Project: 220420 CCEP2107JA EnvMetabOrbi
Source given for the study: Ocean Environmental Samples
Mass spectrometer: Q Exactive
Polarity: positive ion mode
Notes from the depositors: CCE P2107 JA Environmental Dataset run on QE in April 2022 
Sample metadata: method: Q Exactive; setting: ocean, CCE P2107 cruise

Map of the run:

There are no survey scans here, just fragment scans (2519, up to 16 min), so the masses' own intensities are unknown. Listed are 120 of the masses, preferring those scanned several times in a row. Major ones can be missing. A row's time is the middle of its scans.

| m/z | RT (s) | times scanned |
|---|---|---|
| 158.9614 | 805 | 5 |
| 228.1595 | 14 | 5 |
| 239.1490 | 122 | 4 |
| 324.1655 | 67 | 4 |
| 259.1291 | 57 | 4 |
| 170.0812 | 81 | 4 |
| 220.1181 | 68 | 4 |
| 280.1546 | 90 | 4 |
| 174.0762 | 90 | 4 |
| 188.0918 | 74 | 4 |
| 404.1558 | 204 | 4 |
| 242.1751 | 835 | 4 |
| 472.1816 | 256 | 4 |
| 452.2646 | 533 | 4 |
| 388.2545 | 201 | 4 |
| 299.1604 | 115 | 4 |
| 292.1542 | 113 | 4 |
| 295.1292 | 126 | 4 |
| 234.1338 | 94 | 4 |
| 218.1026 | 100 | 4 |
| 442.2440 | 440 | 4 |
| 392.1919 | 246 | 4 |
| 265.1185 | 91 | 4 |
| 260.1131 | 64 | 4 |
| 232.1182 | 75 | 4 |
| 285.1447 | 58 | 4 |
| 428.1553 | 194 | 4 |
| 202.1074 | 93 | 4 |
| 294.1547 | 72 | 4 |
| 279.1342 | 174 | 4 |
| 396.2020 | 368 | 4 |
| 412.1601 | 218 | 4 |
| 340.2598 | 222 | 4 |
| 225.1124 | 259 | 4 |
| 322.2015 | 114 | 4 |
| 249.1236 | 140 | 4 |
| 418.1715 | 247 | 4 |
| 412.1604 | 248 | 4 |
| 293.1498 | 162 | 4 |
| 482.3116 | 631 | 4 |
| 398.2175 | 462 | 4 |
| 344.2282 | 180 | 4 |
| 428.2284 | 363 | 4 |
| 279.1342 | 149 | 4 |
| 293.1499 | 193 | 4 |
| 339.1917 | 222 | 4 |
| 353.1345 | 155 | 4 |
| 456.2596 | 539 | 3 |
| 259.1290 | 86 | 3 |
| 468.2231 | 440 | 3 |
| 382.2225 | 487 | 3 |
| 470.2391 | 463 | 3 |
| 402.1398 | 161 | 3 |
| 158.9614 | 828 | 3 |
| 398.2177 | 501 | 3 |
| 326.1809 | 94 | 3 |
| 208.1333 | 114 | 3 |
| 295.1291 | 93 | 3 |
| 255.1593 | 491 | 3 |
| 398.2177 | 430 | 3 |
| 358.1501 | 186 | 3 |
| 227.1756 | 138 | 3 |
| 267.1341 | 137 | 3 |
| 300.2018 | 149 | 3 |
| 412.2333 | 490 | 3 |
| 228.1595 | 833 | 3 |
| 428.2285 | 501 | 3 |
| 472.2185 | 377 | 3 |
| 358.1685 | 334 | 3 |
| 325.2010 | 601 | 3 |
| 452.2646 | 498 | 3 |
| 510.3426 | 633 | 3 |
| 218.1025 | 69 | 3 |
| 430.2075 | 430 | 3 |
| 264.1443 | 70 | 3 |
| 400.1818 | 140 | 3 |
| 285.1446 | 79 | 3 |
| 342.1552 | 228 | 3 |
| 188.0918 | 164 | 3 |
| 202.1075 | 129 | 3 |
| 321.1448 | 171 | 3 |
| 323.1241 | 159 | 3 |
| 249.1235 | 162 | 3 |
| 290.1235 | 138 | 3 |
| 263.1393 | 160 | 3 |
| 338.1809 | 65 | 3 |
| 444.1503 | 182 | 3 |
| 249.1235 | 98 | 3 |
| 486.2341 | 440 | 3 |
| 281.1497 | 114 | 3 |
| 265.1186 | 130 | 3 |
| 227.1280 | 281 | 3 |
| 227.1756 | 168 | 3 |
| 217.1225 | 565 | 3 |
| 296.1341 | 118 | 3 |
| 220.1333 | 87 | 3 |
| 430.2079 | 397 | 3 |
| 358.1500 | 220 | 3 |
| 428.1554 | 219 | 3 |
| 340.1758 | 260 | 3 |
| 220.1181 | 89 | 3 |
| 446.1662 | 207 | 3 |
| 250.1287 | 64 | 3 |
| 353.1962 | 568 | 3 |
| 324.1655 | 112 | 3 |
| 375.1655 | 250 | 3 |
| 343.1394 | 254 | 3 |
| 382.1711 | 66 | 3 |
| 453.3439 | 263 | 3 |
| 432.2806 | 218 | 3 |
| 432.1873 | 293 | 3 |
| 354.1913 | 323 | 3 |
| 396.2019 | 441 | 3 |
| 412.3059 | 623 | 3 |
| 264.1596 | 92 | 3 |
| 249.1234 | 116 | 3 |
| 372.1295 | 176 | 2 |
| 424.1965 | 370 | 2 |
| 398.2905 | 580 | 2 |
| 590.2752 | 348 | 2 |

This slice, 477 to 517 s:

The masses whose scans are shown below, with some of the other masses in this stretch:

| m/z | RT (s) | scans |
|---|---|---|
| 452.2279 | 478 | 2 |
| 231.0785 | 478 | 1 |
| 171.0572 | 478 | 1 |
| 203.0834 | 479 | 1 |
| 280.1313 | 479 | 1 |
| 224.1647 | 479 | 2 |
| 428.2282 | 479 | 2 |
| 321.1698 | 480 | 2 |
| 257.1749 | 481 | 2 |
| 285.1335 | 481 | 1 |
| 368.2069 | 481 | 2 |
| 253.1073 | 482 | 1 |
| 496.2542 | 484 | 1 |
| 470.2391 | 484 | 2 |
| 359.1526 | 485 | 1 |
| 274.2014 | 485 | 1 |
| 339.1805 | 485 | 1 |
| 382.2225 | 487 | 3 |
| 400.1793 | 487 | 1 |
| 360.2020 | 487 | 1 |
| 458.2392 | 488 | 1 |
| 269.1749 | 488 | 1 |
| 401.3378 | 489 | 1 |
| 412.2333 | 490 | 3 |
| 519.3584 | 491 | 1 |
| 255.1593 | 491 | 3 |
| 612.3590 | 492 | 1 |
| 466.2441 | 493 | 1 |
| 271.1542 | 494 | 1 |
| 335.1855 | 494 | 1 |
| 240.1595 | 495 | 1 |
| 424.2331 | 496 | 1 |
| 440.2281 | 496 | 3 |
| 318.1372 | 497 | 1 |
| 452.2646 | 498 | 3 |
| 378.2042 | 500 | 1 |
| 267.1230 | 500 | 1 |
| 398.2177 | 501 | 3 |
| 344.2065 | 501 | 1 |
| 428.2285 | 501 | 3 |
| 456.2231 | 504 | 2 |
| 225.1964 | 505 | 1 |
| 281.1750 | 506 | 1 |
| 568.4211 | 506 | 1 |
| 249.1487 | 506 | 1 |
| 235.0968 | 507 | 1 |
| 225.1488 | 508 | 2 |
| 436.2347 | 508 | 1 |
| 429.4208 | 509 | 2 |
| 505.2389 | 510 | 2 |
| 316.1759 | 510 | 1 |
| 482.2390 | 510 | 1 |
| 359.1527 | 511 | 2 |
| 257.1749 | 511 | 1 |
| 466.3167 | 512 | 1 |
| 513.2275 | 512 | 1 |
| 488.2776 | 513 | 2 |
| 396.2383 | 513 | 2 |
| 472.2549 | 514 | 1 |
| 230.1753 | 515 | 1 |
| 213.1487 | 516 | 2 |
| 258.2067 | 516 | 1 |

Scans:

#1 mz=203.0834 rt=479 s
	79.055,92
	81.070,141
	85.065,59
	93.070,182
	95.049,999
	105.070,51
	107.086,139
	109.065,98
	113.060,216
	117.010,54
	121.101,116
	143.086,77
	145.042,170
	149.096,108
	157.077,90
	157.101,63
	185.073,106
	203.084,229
Ion formula C10H16ClO2+; adduct and structure open.

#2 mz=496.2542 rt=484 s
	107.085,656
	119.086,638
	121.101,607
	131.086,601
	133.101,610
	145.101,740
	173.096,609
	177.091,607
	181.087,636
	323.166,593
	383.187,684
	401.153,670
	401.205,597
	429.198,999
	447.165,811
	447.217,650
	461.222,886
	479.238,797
Ion formula probably C25H38NO9+.

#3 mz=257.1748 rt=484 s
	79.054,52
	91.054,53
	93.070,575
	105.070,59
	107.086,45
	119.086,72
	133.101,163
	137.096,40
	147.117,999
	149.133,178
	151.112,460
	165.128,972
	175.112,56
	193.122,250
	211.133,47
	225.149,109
Assigned ions: 165.128 C11H17O+, 147.117 C11H15+, 93.070 C7H9+. Ion C14H25O4+, likely [M+H]+ of C14H24O4; structure open.

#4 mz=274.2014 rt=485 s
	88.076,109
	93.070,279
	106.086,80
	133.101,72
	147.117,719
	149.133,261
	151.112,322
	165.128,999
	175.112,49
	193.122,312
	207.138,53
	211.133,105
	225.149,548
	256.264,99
Comes out with scan 3, and the two masses fit one molecule, C14H24O4, as [M+H]+ there and [M+NH4]+ here. So this ion is probably C14H28NO4+.

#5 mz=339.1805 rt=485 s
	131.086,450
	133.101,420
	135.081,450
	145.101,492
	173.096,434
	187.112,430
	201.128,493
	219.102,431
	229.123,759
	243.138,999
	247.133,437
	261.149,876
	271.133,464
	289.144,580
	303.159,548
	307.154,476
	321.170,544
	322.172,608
Fragment formulas: 261.149 C16H21O3+, 243.138 C16H19O2+. Ion C18H27O6+, likely [M+H]+ of C18H26O6; structure open.

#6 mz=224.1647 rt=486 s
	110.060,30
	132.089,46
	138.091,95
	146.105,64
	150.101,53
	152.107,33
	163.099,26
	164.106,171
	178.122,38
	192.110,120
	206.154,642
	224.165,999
Mass differences fit H2O to 206.154. Ion C13H22NO2+, likely [M+H]+ of C13H21NO2; structure open.

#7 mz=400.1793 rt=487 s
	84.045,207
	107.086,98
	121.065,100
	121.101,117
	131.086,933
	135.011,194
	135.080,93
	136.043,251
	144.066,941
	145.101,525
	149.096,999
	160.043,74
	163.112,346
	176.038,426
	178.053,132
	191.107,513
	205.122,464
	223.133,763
Assigned ions: 223.133 C13H19O3+, 149.096 C10H13O+, 144.066 C6H10NO3+, 131.086 C10H11+. Ion C19H30NO6S+, likely [M+H]+ of C19H29NO6S; structure open.

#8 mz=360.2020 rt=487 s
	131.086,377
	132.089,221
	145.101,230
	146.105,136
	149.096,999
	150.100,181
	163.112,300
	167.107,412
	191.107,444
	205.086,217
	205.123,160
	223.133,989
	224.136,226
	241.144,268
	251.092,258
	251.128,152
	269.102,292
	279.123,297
Ion C17H30NO7+, likely [M+NH4]+ of C17H26O7; structure open.

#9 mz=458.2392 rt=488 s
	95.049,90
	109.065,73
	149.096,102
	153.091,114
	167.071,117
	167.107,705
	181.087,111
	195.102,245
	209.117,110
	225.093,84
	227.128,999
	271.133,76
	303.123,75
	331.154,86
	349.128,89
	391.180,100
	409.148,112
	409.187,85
Ion formula probably C22H36NO9+. Another ion of the same compound would help confirm this.

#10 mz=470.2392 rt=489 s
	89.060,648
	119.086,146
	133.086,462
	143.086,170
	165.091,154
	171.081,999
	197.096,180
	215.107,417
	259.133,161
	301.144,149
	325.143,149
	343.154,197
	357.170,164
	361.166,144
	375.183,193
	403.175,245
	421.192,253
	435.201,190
Mass differences fit H2O + NH3 to 435.201. Ion formula probably C23H36NO9+.

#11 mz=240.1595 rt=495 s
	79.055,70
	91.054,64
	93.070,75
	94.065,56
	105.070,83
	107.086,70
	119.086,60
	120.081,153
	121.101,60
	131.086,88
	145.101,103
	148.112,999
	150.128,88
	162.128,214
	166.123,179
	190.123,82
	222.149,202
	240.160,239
Ion formula C13H22NO3+; adduct and structure open.

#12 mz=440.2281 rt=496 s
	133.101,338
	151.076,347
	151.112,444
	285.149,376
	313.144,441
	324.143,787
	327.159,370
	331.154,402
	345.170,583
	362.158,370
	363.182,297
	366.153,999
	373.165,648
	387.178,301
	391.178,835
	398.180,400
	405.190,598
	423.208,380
Mass differences fit H2O + NH3 to 405.190, C3H6 to 398.180. Fragments: 405.190 C22H29O7+, 373.165 C21H25O6+, 345.170 C20H25O5+. Ion C22H34NO8+, likely [M+NH4]+ of C22H30O8; structure open.

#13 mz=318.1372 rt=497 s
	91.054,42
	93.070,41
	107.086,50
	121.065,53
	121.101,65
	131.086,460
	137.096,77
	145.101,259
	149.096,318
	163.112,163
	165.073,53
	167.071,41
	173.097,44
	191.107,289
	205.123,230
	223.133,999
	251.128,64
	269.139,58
Assigned product ions: 223.133 C13H19O3+, 191.107 C12H15O2+, 149.096 C10H13O+, 131.086 C10H11+. Ion formula probably C14H24NO5S+.

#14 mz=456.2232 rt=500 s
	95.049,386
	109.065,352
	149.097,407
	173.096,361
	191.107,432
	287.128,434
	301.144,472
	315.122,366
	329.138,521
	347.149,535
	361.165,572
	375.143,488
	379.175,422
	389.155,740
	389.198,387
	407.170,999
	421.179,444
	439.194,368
Assigned product ions: 407.170 C21H27O8+, 375.143 C20H23O7+, 361.165 C20H25O6+, 347.149 C19H23O6+, 329.138 C19H21O5+, 191.107 C12H15O2+. Ion formula probably C22H34NO9+.

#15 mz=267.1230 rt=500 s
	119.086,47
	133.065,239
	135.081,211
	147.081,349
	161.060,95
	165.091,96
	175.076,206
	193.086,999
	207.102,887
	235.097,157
Ion formula C14H19O5+; adduct and structure open.

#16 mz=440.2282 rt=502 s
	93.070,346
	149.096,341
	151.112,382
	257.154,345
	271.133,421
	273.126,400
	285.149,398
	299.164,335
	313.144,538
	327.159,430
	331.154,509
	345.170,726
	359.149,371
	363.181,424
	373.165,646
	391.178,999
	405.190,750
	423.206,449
Mass differences fit H2O + NH3 to 405.190. Ion C22H34NO8+, likely [M+NH4]+ of C22H30O8; structure open.

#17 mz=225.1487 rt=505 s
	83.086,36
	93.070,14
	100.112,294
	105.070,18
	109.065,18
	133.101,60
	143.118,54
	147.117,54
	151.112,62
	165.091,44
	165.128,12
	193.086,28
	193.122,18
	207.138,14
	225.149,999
Ion C13H21O3+, likely [M+H]+ of C13H20O3; structure open.

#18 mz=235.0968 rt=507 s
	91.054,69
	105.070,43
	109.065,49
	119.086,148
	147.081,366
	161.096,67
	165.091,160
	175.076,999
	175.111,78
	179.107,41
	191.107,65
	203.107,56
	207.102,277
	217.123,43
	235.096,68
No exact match. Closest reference: 5-Methylmellein, Cc1ccc(O)c2c1CC(C)OC2=O ([M+H]+ 193.0859), shifted by +42.0106 (+C2H2O). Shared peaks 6, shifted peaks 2. Likely C13H14O4, observed as [M+H]+. The formula is firmer than the structure.

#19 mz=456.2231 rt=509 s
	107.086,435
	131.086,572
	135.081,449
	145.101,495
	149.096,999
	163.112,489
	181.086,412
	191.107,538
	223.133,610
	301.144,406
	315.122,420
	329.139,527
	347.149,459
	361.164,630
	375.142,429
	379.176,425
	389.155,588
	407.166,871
Ion formula probably C22H34NO9+.

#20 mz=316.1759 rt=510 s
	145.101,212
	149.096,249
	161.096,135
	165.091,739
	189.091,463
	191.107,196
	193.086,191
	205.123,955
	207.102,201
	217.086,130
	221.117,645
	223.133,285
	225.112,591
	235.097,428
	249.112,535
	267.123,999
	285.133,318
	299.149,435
Ion C15H26NO6+, likely [M+NH4]+ of C15H22O6; structure open.

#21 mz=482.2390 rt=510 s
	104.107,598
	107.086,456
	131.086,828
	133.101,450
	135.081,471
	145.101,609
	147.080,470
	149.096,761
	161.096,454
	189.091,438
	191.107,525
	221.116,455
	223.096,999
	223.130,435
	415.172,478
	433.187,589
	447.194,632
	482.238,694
Peaks explained: 223.096 C12H15O4+, 131.086 C10H11+. Ion formula C24H36NO9+; adduct and structure open.

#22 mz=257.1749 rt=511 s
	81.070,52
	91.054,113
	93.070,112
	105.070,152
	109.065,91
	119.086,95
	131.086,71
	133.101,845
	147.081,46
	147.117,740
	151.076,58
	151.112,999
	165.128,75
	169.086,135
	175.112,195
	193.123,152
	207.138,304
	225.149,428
Fragments: 225.149 C13H21O3+, 151.112 C10H15O+, 147.117 C11H15+, 133.101 C10H13+. Ion C14H25O4+, likely [M+H]+ of C14H24O4; structure open.

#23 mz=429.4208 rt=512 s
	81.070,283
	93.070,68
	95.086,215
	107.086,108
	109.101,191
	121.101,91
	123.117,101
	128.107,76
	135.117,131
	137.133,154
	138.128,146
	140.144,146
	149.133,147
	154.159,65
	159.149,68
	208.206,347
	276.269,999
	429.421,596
Fragment formulas: 276.269 C19H34N+, 208.206 C14H26N+, 95.086 C7H11+, 81.070 C6H9+. [M+H]+ of C29H52N2; a weak lead is CC(C)=CCNCCCCN(CC=C(C)C)CC1C(C)=CCC2C(C)(C)CCCC12C or something close to it.
Chance of each structure for C29H52N2 [M+H]+:
- CC(C)=CCNCCCCN(CC=C(C)C)CC1C(C)=CCC2C(C)(C)CCCC12C, p=19%
- CC(C)=CCCC(C)=CCCC(C)=CCNCCCCNCC=C(C)CCC=C(C)C (in silico), p=10%
- something else, p=71%

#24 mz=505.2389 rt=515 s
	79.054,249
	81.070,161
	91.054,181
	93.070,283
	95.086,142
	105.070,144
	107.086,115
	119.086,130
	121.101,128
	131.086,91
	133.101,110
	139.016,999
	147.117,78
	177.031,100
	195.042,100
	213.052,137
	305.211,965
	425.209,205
Low-mass fragments fit 105.070 C8H9+, 93.070 C7H9+, 91.054 C7H7+, 81.070 C6H9+, 79.054 C6H7+. Often a marker: 91.054 (benzyl or tropylium); isomers are possible. No confident formula. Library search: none.

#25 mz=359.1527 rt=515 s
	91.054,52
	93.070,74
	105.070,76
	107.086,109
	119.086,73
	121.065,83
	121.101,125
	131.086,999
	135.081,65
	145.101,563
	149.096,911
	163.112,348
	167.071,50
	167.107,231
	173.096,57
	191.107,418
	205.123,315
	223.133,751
Assigned product ions: 223.133 C13H19O3+, 149.096 C10H13O+, 145.101 C11H13+, 131.086 C10H11+. Ion C17H27O6S+, likely [M+H]+ of C17H26O6S; structure open.

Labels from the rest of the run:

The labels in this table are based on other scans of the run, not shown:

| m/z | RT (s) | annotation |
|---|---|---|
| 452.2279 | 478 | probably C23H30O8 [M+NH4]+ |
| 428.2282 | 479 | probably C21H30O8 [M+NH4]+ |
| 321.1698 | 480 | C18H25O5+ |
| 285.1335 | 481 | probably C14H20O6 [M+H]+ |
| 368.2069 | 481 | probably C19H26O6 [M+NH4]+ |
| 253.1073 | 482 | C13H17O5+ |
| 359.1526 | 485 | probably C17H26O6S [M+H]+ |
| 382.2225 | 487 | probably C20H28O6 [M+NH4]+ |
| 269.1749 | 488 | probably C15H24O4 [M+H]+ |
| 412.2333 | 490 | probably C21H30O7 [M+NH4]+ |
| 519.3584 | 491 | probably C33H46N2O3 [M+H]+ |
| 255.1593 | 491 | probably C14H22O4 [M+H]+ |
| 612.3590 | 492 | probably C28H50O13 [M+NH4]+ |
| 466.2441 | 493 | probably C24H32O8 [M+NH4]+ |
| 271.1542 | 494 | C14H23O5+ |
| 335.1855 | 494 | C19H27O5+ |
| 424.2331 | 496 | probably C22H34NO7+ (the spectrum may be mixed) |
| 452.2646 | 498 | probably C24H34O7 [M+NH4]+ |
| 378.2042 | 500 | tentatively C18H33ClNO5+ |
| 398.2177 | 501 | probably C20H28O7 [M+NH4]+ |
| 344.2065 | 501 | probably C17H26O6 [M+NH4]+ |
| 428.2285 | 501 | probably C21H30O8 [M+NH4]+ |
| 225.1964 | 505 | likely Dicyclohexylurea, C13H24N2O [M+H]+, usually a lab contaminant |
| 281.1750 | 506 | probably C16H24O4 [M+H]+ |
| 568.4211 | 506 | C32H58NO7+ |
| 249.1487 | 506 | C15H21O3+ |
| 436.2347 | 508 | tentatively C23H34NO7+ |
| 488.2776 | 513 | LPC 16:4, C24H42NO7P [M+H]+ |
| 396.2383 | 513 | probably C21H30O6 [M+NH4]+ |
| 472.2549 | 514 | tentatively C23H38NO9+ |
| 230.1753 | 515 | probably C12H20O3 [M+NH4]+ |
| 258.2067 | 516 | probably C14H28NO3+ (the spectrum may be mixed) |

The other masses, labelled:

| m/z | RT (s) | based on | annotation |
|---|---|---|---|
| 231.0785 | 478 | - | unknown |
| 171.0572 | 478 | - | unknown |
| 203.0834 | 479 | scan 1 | C10H16ClO2+ |
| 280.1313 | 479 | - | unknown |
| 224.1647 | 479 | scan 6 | probably C13H21NO2 [M+H]+ |
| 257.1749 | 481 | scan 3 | probably C14H24O4 [M+H]+ |
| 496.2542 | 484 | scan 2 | tentatively C25H38NO9+ |
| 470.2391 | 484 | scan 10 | tentatively C23H36NO9+ |
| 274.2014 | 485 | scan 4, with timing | probably [M+NH4]+ of the molecule that gives 257.1749 (C14H24O4) |
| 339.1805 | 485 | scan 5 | probably C18H26O6 [M+H]+ |
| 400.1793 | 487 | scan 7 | probably C19H29NO6S [M+H]+ |
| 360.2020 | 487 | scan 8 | probably C17H26O7 [M+NH4]+ |
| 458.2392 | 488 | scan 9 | tentatively C22H36NO9+ |
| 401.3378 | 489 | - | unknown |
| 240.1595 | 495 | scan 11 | C13H22NO3+ |
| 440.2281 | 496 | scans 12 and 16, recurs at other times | probably C22H30O8 [M+NH4]+ (perhaps background, or a peak's tail) |
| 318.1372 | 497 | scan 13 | tentatively C14H24NO5S+ |
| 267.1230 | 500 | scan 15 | C14H19O5+ |
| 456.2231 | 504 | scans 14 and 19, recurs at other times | tentatively C22H34NO9+ (perhaps background, or a peak's tail) |
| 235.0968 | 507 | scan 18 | probably C13H14O4 [M+H]+ |
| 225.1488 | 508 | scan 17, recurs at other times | probably C13H20O3 [M+H]+ (perhaps background, or a peak's tail) |
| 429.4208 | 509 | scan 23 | tentatively CC(C)=CCNCCCCN(CC=C(C)C)CC1C(C)=CCC2C(C)(C)CCCC12C or an isomer, C29H52N2 [M+H]+ |
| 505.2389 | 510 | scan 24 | unknown |
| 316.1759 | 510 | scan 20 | probably C15H22O6 [M+NH4]+ |
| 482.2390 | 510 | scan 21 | C24H36NO9+ |
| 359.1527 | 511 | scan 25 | probably C17H26O6S [M+H]+ |
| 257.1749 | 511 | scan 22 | probably C14H24O4 [M+H]+ |
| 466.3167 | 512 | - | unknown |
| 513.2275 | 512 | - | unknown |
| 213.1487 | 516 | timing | probably [M+H]+ of the molecule that gives 230.1753 (C12H20O3) |

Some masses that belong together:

- At 481 s, 2 masses probably come from one molecule, C14H24O4: 257.1749 [M+H]+ and 274.2014 [M+NH4]+.
- At 515 s, 2 masses probably come from one molecule, C12H20O3: 230.1753 [M+NH4]+ and 213.1487 [M+H]+.